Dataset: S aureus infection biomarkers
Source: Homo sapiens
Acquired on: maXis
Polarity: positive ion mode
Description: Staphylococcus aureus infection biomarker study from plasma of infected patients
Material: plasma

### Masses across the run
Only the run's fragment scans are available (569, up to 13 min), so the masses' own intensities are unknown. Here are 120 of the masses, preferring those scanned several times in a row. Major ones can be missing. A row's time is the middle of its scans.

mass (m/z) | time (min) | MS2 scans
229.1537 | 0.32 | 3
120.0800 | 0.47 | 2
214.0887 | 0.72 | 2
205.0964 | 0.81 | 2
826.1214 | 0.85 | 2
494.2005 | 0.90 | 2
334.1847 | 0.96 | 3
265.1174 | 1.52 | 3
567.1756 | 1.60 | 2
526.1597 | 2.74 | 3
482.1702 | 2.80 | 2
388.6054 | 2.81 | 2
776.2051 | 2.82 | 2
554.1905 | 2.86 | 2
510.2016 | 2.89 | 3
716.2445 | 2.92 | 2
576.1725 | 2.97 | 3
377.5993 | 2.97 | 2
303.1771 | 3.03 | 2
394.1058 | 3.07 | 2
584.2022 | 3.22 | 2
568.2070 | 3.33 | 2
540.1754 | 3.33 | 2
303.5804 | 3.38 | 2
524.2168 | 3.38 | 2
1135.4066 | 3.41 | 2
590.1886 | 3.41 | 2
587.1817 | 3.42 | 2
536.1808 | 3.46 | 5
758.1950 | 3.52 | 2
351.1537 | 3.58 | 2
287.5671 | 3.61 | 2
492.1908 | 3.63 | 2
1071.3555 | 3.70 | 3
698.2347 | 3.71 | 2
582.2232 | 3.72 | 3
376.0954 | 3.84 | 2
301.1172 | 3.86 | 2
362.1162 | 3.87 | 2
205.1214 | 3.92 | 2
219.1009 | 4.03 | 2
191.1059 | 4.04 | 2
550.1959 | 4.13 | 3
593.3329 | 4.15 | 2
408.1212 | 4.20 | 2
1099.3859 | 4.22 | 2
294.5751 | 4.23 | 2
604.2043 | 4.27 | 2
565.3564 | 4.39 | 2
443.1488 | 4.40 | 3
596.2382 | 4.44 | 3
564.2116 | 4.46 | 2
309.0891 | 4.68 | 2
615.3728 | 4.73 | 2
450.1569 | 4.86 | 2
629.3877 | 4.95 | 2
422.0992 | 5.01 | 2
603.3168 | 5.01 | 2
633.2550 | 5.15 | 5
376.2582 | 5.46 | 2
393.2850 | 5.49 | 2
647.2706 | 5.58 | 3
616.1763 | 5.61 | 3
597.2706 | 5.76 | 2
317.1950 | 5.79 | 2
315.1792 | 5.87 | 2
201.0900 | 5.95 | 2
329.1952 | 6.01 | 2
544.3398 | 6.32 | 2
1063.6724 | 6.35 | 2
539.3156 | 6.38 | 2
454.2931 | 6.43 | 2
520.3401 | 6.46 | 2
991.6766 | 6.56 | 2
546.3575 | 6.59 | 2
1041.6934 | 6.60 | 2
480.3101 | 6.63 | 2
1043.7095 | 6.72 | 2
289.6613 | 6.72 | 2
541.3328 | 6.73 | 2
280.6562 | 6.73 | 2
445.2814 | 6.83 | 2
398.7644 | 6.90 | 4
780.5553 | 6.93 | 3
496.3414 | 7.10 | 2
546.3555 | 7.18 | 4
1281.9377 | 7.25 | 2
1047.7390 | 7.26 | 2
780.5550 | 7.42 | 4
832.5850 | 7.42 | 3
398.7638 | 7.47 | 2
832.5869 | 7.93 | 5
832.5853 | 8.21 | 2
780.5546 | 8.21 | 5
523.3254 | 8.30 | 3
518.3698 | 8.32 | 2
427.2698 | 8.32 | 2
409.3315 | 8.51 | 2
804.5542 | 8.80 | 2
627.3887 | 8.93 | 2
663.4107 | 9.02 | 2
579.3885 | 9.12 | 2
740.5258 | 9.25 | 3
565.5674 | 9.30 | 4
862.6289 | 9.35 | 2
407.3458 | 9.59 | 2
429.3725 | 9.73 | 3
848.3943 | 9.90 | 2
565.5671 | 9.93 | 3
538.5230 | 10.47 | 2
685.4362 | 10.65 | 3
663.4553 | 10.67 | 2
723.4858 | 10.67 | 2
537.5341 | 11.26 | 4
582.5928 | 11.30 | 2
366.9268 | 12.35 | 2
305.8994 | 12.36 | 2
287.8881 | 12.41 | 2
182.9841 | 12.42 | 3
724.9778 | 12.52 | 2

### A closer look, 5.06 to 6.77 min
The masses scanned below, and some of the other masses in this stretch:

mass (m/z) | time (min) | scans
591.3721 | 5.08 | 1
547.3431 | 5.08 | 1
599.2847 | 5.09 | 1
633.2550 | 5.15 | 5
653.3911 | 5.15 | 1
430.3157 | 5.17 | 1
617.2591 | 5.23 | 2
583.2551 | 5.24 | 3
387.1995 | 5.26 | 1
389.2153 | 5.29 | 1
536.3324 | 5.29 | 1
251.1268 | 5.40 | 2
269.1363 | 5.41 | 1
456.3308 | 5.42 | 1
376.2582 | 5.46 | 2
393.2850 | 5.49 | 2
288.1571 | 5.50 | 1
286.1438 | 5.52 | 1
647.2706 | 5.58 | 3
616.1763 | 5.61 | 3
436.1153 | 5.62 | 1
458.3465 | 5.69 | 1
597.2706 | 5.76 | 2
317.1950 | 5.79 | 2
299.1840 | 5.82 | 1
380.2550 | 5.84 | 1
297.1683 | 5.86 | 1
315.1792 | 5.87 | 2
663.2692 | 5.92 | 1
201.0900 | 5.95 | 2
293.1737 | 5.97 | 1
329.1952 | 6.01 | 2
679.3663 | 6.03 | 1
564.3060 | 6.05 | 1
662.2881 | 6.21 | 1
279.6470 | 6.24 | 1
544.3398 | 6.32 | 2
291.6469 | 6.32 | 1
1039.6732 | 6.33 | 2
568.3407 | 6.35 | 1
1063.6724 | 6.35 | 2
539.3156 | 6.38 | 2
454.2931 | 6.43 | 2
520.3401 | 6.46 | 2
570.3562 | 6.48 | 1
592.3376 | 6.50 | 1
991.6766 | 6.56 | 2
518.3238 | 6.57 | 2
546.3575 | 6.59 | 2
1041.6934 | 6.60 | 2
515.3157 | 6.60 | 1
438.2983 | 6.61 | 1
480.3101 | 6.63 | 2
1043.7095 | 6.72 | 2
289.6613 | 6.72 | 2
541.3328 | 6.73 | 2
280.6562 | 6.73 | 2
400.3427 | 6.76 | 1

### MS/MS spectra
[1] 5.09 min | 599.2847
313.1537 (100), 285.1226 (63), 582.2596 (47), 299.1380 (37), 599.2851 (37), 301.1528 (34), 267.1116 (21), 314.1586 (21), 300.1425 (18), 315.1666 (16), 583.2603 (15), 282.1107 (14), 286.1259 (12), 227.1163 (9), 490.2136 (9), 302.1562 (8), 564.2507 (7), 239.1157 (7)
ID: [M+H]+ of C34H38N4O6; a weak lead is C=CC1=C(C)C(=Cc2[nH]c(Cc3[nH]c(C=C4NC(=O)C(C)=C4C=C)c(C)c3CCC(=O)O)c(CCC(=O)OC)c2C)NC1=O or something close to it. Confidence 0.51. Class: Tetrapyrroles and derivatives.
Assigned peaks: 599.2851 = C34H39N4O6+ (precursor) | 582.2596 = C34H36N3O6+ loss of NH3 | 564.2507 = C34H34N3O5+ loss of H2O + NH3 | 490.2136 = C31H28N3O3+ | 313.1537 = C18H21N2O3+ | 299.1380 = C17H19N2O3+ | 285.1226 = C16H17N2O3+ | 267.1116 = C16H15N2O2+ | 227.1163 = C14H15N2O+
Chance of each structure for C34H38N4O6 [M+H]+: C=CC1=C(C)C(=Cc2[nH]c(Cc3[nH]c(C=C4NC(=O)C(C)=C4C=C)c(C)c3CCC(=O)O)c(CCC(=O)OC)c2C)NC1=O, p=10% | C=CC1=C(C)C(=O)NC1=Cc1[nH]c(Cc2[nH]c(C=C3NC(=O)C(C)=C3C=C)c(C)c2CCC(=O)OC)c(CCC(=O)O)c1C, p=4% | none of these, p=86%

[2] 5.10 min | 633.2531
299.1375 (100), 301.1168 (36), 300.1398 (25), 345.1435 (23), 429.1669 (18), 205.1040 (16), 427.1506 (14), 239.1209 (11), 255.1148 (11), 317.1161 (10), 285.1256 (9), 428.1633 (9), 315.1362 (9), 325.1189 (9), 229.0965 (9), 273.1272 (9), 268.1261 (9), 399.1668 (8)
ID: Best ion formula, uncertain: C33H37N4O9+. The call may need more than this one scan. Confidence 0.61.
Assigned peaks: 317.1161 = C21H17O3+ | 239.1209 = C8H19N2O6+ | 229.0965 = C13H13N2O2+

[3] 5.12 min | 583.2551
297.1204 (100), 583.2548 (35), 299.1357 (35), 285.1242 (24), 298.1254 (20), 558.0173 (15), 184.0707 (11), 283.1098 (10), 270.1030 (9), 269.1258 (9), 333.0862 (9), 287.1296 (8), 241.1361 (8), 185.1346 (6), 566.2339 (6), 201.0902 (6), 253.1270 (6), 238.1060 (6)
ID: Best ion formula, uncertain: C33H35N4O6+. Confidence 0.89.
Assigned peaks: 583.2548 = C33H35N4O6+ (precursor) | 270.1030 = C18H12N3+ | 253.1270 = C11H17N4O3+ | 241.1361 = C8H21N2O6+ | 238.1060 = C12H16NO4+ | 201.0902 = C13H13O2+ | 184.0707 = C7H10N3O3+
Chance of each structure for C33H34N4O6 [M+H]+: C=CC1=C(C)C(=O)NC1=Cc1[nH]c(Cc2[nH]c3c(c2CCC(=O)O)C(C)C2=C(C=C)C(=O)NC2=C3)c(CCC(=O)O)c1C, p=14% | COc1cn2c(c(Cc3c4n(cc(OC)c3=O)-c3c(ccnc3CC(C)C)C4O)c1=O)C(=O)c1ccnc(CC(C)C)c1-2 (in silico), p=4% | none of these, p=82%

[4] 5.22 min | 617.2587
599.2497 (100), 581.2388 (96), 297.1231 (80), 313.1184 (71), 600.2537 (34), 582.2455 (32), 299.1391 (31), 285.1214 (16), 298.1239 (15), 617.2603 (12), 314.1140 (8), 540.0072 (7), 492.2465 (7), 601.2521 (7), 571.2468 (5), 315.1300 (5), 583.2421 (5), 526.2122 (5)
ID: Best ion formula, uncertain: C33H37N4O8+. A better scan would help confirm this. Confidence 0.71.
Assigned peaks: 617.2603 = C33H37N4O8+ (precursor) | 599.2497 = C33H35N4O7+ loss of H2O | 581.2388 = C33H33N4O6+ loss of 2 H2O | 526.2122 = C27H32N3O8+ loss of C6H5N | 492.2465 = C28H34N3O5+ loss of C5H3NO3

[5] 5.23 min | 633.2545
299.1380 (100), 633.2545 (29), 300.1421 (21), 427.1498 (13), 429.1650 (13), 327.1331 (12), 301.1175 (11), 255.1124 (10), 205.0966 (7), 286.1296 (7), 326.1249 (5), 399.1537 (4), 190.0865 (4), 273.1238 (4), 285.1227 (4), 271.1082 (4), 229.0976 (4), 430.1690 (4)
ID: Best ion formula, uncertain: C33H37N4O9+. Confidence 0.66.
Assigned peaks: 633.2545 = C33H37N4O9+ (precursor) | 301.1175 = C16H17N2O4+ | 299.1380 = C17H19N2O3+ | 255.1124 = C15H15N2O2+ | 205.0966 = C11H13N2O2+ | 190.0865 = C11H12NO2+

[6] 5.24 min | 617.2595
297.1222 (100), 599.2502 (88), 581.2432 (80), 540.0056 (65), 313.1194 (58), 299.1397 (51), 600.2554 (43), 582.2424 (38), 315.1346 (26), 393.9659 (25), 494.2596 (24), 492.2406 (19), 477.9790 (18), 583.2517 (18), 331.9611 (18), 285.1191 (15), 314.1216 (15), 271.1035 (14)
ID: Best ion formula, uncertain: C33H37N4O8+. Confidence 0.65.
Assigned peaks: 599.2502 = C33H35N4O7+ loss of H2O | 581.2432 = C33H33N4O6+ loss of 2 H2O | 492.2406 = C29H34NO6+ loss of C4H3N3O2 | 297.1222 = C17H17N2O3+ | 271.1035 = C10H15N4O5+

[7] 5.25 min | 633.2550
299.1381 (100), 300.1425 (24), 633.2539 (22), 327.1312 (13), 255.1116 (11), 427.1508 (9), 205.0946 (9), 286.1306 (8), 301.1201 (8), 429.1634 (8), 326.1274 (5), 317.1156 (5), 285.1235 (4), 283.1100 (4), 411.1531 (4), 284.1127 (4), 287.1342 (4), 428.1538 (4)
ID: Best ion formula, uncertain: C33H37N4O9+. Confidence 0.66.
Assigned peaks: 633.2539 = C33H37N4O9+ (precursor) | 326.1274 = C21H16N3O+ | 299.1381 = C17H19N2O3+ | 284.1127 = C13H18NO6+ | 255.1116 = C15H15N2O2+

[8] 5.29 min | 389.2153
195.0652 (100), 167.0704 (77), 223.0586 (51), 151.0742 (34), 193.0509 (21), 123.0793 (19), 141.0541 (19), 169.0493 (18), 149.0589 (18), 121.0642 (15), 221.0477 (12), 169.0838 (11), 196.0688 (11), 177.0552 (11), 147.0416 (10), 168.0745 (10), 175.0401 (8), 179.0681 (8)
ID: C19H33O8+; most likely C19H32O8 as [M+H]+. No structure assigned. A better scan would help confirm this. Confidence 0.78.
Assigned peaks: 195.0652 = C10H11O4+ | 193.0509 = C10H9O4+ | 179.0681 = C10H11O3+ | 177.0552 = C10H9O3+ | 175.0401 = C10H7O3+ | 169.0838 = C9H13O3+ | 169.0493 = C8H9O4+ | 167.0704 = C9H11O3+ | 151.0742 = C9H11O2+ | 149.0589 = C9H9O2+ | 141.0541 = C7H9O3+ | 123.0793 = C8H11O+ | 121.0642 = C8H9O+
Chance of each structure for C19H32O8 [M+H]+: CC(C)(COC(=O)CCCCCCCC(=O)O)COC(=O)CCCC(=O)O (in silico), p=12% | none of these, p=88%

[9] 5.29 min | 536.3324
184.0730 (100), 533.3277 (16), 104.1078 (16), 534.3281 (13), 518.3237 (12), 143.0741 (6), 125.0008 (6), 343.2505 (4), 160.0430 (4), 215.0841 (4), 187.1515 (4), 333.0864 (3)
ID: Tentatively the lipid LPC 18:2;O (C26H50NO8P, [M+H]+). Confidence 0.90.
Assigned peaks: 518.3237 = C26H49NO7P+ loss of H2O | 125.0008 = C2H6O4P+ | 104.1078 = C5H14NO+

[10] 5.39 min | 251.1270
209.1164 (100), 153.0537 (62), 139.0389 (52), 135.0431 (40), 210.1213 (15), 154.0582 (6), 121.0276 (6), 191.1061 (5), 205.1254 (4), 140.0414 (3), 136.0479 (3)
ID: C14H19O4+; most likely C14H18O4 as [M+H]+. No structure assigned. Confidence 0.79.
Assigned peaks: 209.1164 = C12H17O3+ loss of C2H2O | 191.1061 = C12H15O2+ loss of C2H4O2 | 153.0537 = C8H9O3+ loss of C6H10O | 139.0389 = C7H7O3+ loss of C7H12O | 135.0431 = C8H7O2+ loss of C6H12O2 | 121.0276 = C7H5O2+ loss of C7H14O2

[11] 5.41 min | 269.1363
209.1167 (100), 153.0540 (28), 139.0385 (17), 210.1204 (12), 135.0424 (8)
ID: Tentatively CCCCCc1oc(CCC(=O)O)c(C(=O)O)c1C (C14H20O5, [M+H]+). Confidence 0.62.
Assigned peaks: 209.1167 = C12H17O3+ loss of C2H4O2 | 153.0540 = C8H9O3+ loss of C6H12O2 | 139.0385 = C7H7O3+ loss of C7H14O2 | 135.0424 = C8H7O2+ loss of C6H14O3
Chance of each structure for C14H20O5 [M+H]+: CCCCCc1oc(CCC(=O)O)c(C(=O)O)c1C, p=62% | none of these, p=38%

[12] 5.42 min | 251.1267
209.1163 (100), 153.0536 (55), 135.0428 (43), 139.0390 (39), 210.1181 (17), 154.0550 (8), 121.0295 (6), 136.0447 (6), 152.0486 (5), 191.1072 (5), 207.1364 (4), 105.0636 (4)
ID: Appears at about the same time as scan 11, and together they fit one molecule, C14H20O5, as [M+H]+ there and [M+H-H2O]+ here. That would make the ion C14H19O4+.
Assigned peaks: 209.1163 = C12H17O3+ loss of C2H2O | 207.1364 = C13H19O2+ loss of CO2 | 191.1072 = C12H15O2+ loss of C2H4O2 | 153.0536 = C8H9O3+ loss of C6H10O | 139.0390 = C7H7O3+ loss of C7H12O | 135.0428 = C8H7O2+ loss of C6H12O2 | 121.0295 = C7H5O2+ loss of C7H14O2

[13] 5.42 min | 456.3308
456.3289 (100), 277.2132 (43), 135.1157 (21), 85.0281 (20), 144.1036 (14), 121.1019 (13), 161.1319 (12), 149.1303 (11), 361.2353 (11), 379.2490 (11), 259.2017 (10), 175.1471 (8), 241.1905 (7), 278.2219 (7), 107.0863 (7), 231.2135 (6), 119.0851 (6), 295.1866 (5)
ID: Best ion formula, uncertain: C25H46NO6+. Confidence 0.80.
Assigned peaks: 456.3289 = C25H46NO6+ (precursor) | 379.2490 = C22H35O5+ | 361.2353 = C22H33O4+ | 295.1866 = C17H27O4+ loss of C8H19NO2 | 277.2132 = C18H29O2+ loss of C7H17NO4 | 175.1471 = C13H19+ | 161.1319 = C12H17+ | 149.1303 = C11H17+ | 135.1157 = C10H15+ | 121.1019 = C9H13+ | 119.0851 = C9H11+ | 107.0863 = C8H11+ | 85.0281 = C4H5O2+

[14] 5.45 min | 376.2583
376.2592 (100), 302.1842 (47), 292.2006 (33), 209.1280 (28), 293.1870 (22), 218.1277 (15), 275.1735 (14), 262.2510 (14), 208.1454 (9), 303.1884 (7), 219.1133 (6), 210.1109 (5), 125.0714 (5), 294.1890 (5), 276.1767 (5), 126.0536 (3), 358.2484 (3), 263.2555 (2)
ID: Tentatively CC(C)(C)C(=O)Nc1cc(NC(=O)C(C)(C)C)cc(NC(=O)C(C)(C)C)c1 (C21H33N3O3, [M+H]+). Confidence 0.70. Class: Benzene and substituted derivatives.
Assigned peaks: 376.2592 = C21H34N3O3+ (precursor) | 358.2484 = C21H32N3O2+ loss of H2O | 302.1842 = C17H24N3O2+ loss of C4H10O | 292.2006 = C16H26N3O2+ loss of C5H8O | 275.1735 = C16H23N2O2+ loss of C5H11NO | 219.1133 = C12H15N2O2+ loss of C9H19NO | 218.1277 = C12H16N3O+ loss of C9H18O2 | 210.1109 = C11H16NO3+ loss of C10H18N2 | 209.1280 = C11H17N2O2+ loss of C10H17NO | 126.0536 = C6H8NO2+ | 125.0714 = C6H9N2O+
Chance of each structure for C21H33N3O3 [M+H]+: CC(C)(C)C(=O)Nc1cc(NC(=O)C(C)(C)C)cc(NC(=O)C(C)(C)C)c1, p=70% | none of these, p=30%

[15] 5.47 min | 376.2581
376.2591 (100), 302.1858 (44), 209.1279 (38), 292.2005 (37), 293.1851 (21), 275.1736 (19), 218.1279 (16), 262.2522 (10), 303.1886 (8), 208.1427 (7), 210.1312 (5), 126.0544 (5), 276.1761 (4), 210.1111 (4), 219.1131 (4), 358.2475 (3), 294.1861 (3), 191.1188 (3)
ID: Likely CC(C)(C)C(=O)Nc1cc(NC(=O)C(C)(C)C)cc(NC(=O)C(C)(C)C)c1 (C21H33N3O3, [M+H]+). Confidence 0.70. Class: Benzene and substituted derivatives.
Assigned peaks: 376.2591 = C21H34N3O3+ (precursor) | 358.2475 = C21H32N3O2+ loss of H2O | 302.1858 = C17H24N3O2+ loss of C4H10O | 293.1851 = C16H25N2O3+ loss of C5H9N | 292.2005 = C16H26N3O2+ from *Nc1cc(NC(=O)C(C)(C)C)cc(NC(=O)C(C)(C)C)c1 | 275.1736 = C16H23N2O2+ from *c1cc(NC(=O)C(C)(C)C)cc(NC(=O)C(C)(C)C)c1 | 262.2522 = C18H32N+ loss of C3H2N2O3 | 219.1131 = C12H15N2O2+ loss of C9H19NO | 218.1279 = C12H16N3O+ loss of C9H18O2 | 210.1111 = C11H16NO3+ loss of C10H18N2 | 209.1279 = C11H17N2O2+ loss of C10H17NO | 208.1427 = C11H18N3O+ loss of C10H16O2 | 191.1188 = C11H15N2O+ loss of C10H19NO2 | 126.0544 = C6H8NO2+
Chance of each structure for C21H33N3O3 [M+H]+: CC(C)(C)C(=O)Nc1cc(NC(=O)C(C)(C)C)cc(NC(=O)C(C)(C)C)c1, p=70% | none of these, p=30%

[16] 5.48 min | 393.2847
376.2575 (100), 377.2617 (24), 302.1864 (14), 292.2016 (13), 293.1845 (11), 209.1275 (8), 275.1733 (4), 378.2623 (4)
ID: Appears at about the same time as scan 15, and together they fit one molecule, C21H33N3O3, as [M+H]+ there and [M+NH4]+ here. Tentatively CC(C)(C)C(=O)Nc1cc(NC(=O)C(C)(C)C)cc(NC(=O)C(C)(C)C)c1 (C21H33N3O3, [M+NH4]+). Confidence 0.67. Class: Benzene and substituted derivatives.
Assigned peaks: 376.2575 = C21H34N3O3+ loss of NH3 | 293.1845 = C16H25N2O3+ loss of C5H12N2 | 292.2016 = C16H26N3O2+ loss of C5H11NO | 209.1275 = C11H17N2O2+ loss of C10H20N2O
Chance of each structure for C21H33N3O3 [M+NH4]+: CC(C)(C)C(=O)Nc1cc(NC(=O)C(C)(C)C)cc(NC(=O)C(C)(C)C)c1, p=67% | N-[3,5-bis(2-methylbutanoylamino)phenyl]-2-methylbutanamide, CCC(C)C(=O)Nc1cc(NC(=O)C(C)CC)cc(NC(=O)C(C)CC)c1, p=5% | none of these, p=28%

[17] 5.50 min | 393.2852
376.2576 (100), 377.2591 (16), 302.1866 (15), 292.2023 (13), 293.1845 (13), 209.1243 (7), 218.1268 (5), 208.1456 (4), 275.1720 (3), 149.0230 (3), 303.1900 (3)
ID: Comes out with scan 15, and the two masses fit one molecule, C21H33N3O3, as [M+H]+ there and [M+NH4]+ here. Tentatively CC(C)(C)C(=O)Nc1cc(NC(=O)C(C)(C)C)cc(NC(=O)C(C)(C)C)c1 (C21H33N3O3, [M+NH4]+). Confidence 0.66. Class: Benzene and substituted derivatives.
Assigned peaks: 376.2576 = C21H34N3O3+ loss of NH3 | 293.1845 = C16H25N2O3+ loss of C5H12N2 | 292.2023 = C16H26N3O2+ loss of C5H11NO | 218.1268 = C12H16N3O+ loss of C9H21NO2
Chance of each structure for C21H33N3O3 [M+NH4]+: CC(C)(C)C(=O)Nc1cc(NC(=O)C(C)(C)C)cc(NC(=O)C(C)(C)C)c1, p=66% | N-[3,5-bis(2-methylbutanoylamino)phenyl]-2-methylbutanamide, CCC(C)C(=O)Nc1cc(NC(=O)C(C)CC)cc(NC(=O)C(C)CC)c1, p=5% | none of these, p=29%

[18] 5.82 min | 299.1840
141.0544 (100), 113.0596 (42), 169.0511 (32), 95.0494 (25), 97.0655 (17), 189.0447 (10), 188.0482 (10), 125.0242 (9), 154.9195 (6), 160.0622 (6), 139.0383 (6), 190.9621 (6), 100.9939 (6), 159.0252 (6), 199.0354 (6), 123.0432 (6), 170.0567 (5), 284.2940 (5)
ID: Best ion formula, uncertain: C16H27O5+. Confidence 0.65.
Assigned peaks: 141.0544 = C7H9O3+ loss of C9H18O2 | 139.0383 = C7H7O3+ loss of C9H20O2 | 125.0242 = C6H5O3+ loss of C10H22O2 | 123.0432 = C7H7O2+ loss of C9H20O3 | 113.0596 = C6H9O2+ loss of C10H18O3 | 97.0655 = C6H9O+ | 95.0494 = C6H7O+
Chance of each structure for C16H26O5 [M+H]+: CC(C)COC(=O)C(C)C(=C=O)C(C)C(=O)OCC(C)C, p=5% | dibutyl 7-oxabicyclo[4.1.0]heptane-1,6-dicarboxylate, CCCCOC(=O)C12CCCCC1(C(=O)OCCCC)O2, p=5% | dibutyl 2,4-dimethyl-3-(oxomethylidene)pentanedioate, CCCCOC(=O)C(C)C(=C=O)C(C)C(=O)OCCCC, p=4% | dibutyl 7-oxabicyclo[2.2.1]heptane-2,3-dicarboxylate, CCCCOC(=O)C1C2CCC(O2)C1C(=O)OCCCC, p=4% | none of these, p=82%

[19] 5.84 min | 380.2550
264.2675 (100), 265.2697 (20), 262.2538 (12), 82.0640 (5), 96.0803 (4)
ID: The ion is C18H39NO5P+. A better scan would help confirm this.

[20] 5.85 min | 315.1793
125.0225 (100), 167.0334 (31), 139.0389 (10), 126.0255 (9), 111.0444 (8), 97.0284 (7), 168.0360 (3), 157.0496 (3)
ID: Best ion formula, uncertain: C16H27O6+. Confidence 0.59.
Assigned peaks: 167.0334 = C8H7O4+ | 139.0389 = C7H7O3+ loss of C9H20O3 | 125.0225 = C6H5O3+ loss of C10H22O3 | 111.0444 = C6H7O2+ | 97.0284 = C5H5O2+

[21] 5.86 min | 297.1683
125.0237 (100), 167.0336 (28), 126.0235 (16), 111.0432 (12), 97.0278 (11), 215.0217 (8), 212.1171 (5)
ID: C16H25O5+; most likely C16H24O5 as [M+H]+. No structure assigned. Confidence 0.83.
Assigned peaks: 167.0336 = C8H7O4+ loss of C8H18O | 125.0237 = C6H5O3+ loss of C10H20O2 | 111.0432 = C6H7O2+ loss of C10H18O3 | 97.0278 = C5H5O2+

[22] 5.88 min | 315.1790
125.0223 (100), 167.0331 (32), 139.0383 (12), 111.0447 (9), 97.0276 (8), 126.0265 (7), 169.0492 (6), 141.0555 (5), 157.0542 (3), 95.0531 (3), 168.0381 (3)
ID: Best ion formula, uncertain: C16H27O6+. Confidence 0.59.
Assigned peaks: 169.0492 = C8H9O4+ loss of C8H18O2 | 167.0331 = C8H7O4+ | 141.0555 = C7H9O3+ loss of C9H18O3 | 139.0383 = C7H7O3+ loss of C9H20O3 | 125.0223 = C6H5O3+ loss of C10H22O3 | 111.0447 = C6H7O2+ | 97.0276 = C5H5O2+

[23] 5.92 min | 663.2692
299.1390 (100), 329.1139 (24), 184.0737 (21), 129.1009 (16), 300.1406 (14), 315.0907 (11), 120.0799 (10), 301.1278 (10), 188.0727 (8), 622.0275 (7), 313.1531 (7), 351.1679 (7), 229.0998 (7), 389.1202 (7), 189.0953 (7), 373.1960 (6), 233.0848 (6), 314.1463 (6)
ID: Not annotated.

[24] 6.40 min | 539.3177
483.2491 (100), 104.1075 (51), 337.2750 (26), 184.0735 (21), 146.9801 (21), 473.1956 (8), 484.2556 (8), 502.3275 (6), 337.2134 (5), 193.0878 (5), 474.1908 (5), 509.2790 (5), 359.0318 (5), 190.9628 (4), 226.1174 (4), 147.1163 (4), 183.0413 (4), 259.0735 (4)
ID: C26H49N2NaO6P+; most likely C26H49N2O6P as [M+Na]+. No structure assigned. This ion alone may not settle the call. Confidence 0.76.
Assigned peaks: 509.2790 = C24H43N2NaO6P+ loss of C2H6 | 502.3275 = C26H49NO6P+ loss of NNa | 147.1163 = C11H15+ | 104.1075 = C5H14NO+

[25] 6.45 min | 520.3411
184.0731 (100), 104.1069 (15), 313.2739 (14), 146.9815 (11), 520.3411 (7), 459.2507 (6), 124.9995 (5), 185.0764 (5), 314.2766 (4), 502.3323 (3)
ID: Tentatively the lipid LPC 18:2 (C26H50NO7P, [M+H]+). Confidence 0.54.
Assigned peaks: 520.3411 = C26H51NO7P+ (precursor) | 313.2739 = C19H37O3+ | 124.9995 = C2H6O4P+ | 104.1069 = C5H14NO+

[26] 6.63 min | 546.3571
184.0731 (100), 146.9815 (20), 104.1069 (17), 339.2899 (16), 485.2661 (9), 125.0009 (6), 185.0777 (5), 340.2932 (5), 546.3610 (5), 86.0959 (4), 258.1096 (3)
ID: Likely the lipid LPC 20:3 (C28H52NO7P, [M+H]+). Confidence 0.83.
Assigned peaks: 339.2899 = C21H39O3+ | 125.0009 = C2H6O4P+ | 104.1069 = C5H14NO+ | 86.0959 = C5H12N+

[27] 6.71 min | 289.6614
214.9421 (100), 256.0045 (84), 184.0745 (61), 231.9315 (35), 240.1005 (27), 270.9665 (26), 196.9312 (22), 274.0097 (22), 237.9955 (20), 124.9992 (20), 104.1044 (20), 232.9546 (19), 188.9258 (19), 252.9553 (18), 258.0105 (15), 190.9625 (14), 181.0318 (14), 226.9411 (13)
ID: Not annotated.

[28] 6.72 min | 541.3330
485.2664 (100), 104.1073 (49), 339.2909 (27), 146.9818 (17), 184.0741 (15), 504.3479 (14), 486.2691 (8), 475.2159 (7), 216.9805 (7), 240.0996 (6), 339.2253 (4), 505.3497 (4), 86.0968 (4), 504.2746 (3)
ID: Neutral losses: C4H8 to 485.2664. Small ions: 104.1073 C5H14NO+. Often a marker: 104.1073 (choline); isomers are possible.

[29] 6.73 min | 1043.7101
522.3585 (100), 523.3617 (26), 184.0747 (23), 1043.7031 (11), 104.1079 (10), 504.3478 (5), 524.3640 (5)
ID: The ion is C52H105N2O14P2+. Some main peaks are unassigned, so the spectrum may be mixed.

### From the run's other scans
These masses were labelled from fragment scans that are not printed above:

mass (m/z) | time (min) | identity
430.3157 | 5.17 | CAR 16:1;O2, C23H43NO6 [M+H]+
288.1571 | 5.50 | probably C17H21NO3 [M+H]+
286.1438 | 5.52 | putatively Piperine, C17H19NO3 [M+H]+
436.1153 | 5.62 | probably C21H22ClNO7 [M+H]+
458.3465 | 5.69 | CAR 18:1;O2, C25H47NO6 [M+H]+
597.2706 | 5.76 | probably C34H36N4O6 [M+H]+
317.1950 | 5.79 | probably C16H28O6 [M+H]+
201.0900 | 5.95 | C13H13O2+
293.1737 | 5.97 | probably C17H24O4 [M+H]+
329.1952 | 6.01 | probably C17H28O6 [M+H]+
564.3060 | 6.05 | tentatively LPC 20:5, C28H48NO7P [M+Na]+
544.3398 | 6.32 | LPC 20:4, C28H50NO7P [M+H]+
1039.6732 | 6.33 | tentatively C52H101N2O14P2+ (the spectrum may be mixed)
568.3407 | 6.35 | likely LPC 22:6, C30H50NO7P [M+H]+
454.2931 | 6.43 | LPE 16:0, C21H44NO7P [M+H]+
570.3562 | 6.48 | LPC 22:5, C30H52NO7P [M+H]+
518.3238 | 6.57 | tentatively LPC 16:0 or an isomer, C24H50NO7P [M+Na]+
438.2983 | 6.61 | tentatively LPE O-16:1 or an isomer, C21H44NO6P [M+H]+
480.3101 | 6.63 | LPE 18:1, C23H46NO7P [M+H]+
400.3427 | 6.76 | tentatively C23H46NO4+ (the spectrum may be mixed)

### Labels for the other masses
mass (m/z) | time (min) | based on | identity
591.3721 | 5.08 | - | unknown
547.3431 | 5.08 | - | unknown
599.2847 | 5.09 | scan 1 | tentatively C=CC1=C(C)C(=Cc2[nH]c(Cc3[nH]c(C=C4NC(=O)C(C)=C4C=C)c(C)c3CCC(=O)O)c(CCC(=O)OC)c2C)NC1=O or an isomer, C34H38N4O6 [M+H]+
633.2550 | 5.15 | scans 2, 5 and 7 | tentatively C33H37N4O9+
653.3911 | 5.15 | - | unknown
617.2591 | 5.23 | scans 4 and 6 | tentatively C33H37N4O8+
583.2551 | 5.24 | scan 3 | tentatively C33H35N4O6+
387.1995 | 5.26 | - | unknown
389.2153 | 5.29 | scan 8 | probably C19H32O8 [M+H]+
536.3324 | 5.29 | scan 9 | tentatively LPC 18:2;O, C26H50NO8P [M+H]+
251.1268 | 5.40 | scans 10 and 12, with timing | probably [M+H-H2O]+ of the molecule that gives 269.1363 (tentatively CCCCCc1oc(CCC(=O)O)c(C(=O)O)c1C)
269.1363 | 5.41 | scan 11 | tentatively CCCCCc1oc(CCC(=O)O)c(C(=O)O)c1C, C14H20O5 [M+H]+
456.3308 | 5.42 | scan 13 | tentatively C25H46NO6+
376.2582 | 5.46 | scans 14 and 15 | likely CC(C)(C)C(=O)Nc1cc(NC(=O)C(C)(C)C)cc(NC(=O)C(C)(C)C)c1, C21H33N3O3 [M+H]+, usually a lab contaminant
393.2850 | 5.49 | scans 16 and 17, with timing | probably [M+NH4]+ of the molecule that gives 376.2582 (C21H33N3O3), usually a lab contaminant
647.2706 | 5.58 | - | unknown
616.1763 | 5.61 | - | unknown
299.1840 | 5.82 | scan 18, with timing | probably [M+H-H2O]+ of the molecule that gives 317.1950 (C16H28O6)
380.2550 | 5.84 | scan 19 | probably C18H39NO5P+
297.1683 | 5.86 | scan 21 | probably C16H24O5 [M+H]+
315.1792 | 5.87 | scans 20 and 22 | tentatively C16H27O6+
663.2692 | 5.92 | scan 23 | unknown
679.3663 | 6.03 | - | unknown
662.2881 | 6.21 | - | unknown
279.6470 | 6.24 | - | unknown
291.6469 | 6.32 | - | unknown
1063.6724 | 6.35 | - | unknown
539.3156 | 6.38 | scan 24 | probably C26H49N2O6P [M+Na]+
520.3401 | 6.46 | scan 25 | tentatively LPC 18:2, C26H50NO7P [M+H]+
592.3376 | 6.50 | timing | probably [M+Na]+ of the molecule that gives 570.3562 (LPC 22:5)
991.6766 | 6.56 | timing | probably [2M+H]+ of the molecule that gives 518.3238 (tentatively LPC 16:0 or an isomer)
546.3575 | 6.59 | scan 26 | likely LPC 20:3, C28H52NO7P [M+H]+
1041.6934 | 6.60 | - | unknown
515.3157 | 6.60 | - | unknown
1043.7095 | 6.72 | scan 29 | probably C52H105N2O14P2+ (the spectrum may be mixed)
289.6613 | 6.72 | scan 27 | unknown
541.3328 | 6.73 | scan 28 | unknown
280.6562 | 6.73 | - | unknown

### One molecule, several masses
- At 5.41 min, 2 masses probably come from one molecule, tentatively CCCCCc1oc(CCC(=O)O)c(C(=O)O)c1C (C14H20O5): 269.1363 [M+H]+ and 251.1268 [M+H-H2O]+.
- At 5.46 min, 2 masses probably come from one molecule, likely CC(C)(C)C(=O)Nc1cc(NC(=O)C(C)(C)C)cc(NC(=O)C(C)(C)C)c1 (C21H33N3O3), usually a lab contaminant: 376.2582 [M+H]+ and 393.2850 [M+NH4]+.
- At 5.79 min, 2 masses probably come from one molecule, C16H28O6: 317.1950 [M+H]+ and 299.1840 [M+H-H2O]+.
- At 6.48 min, 2 masses probably come from one molecule, LPC 22:5 (C30H52NO7P): 570.3562 [M+H]+ and 592.3376 [M+Na]+.
- At 6.57 min, 2 masses probably come from one molecule, tentatively LPC 16:0 or an isomer (C24H50NO7P): 518.3238 [M+Na]+ and 991.6766 [2M+H]+.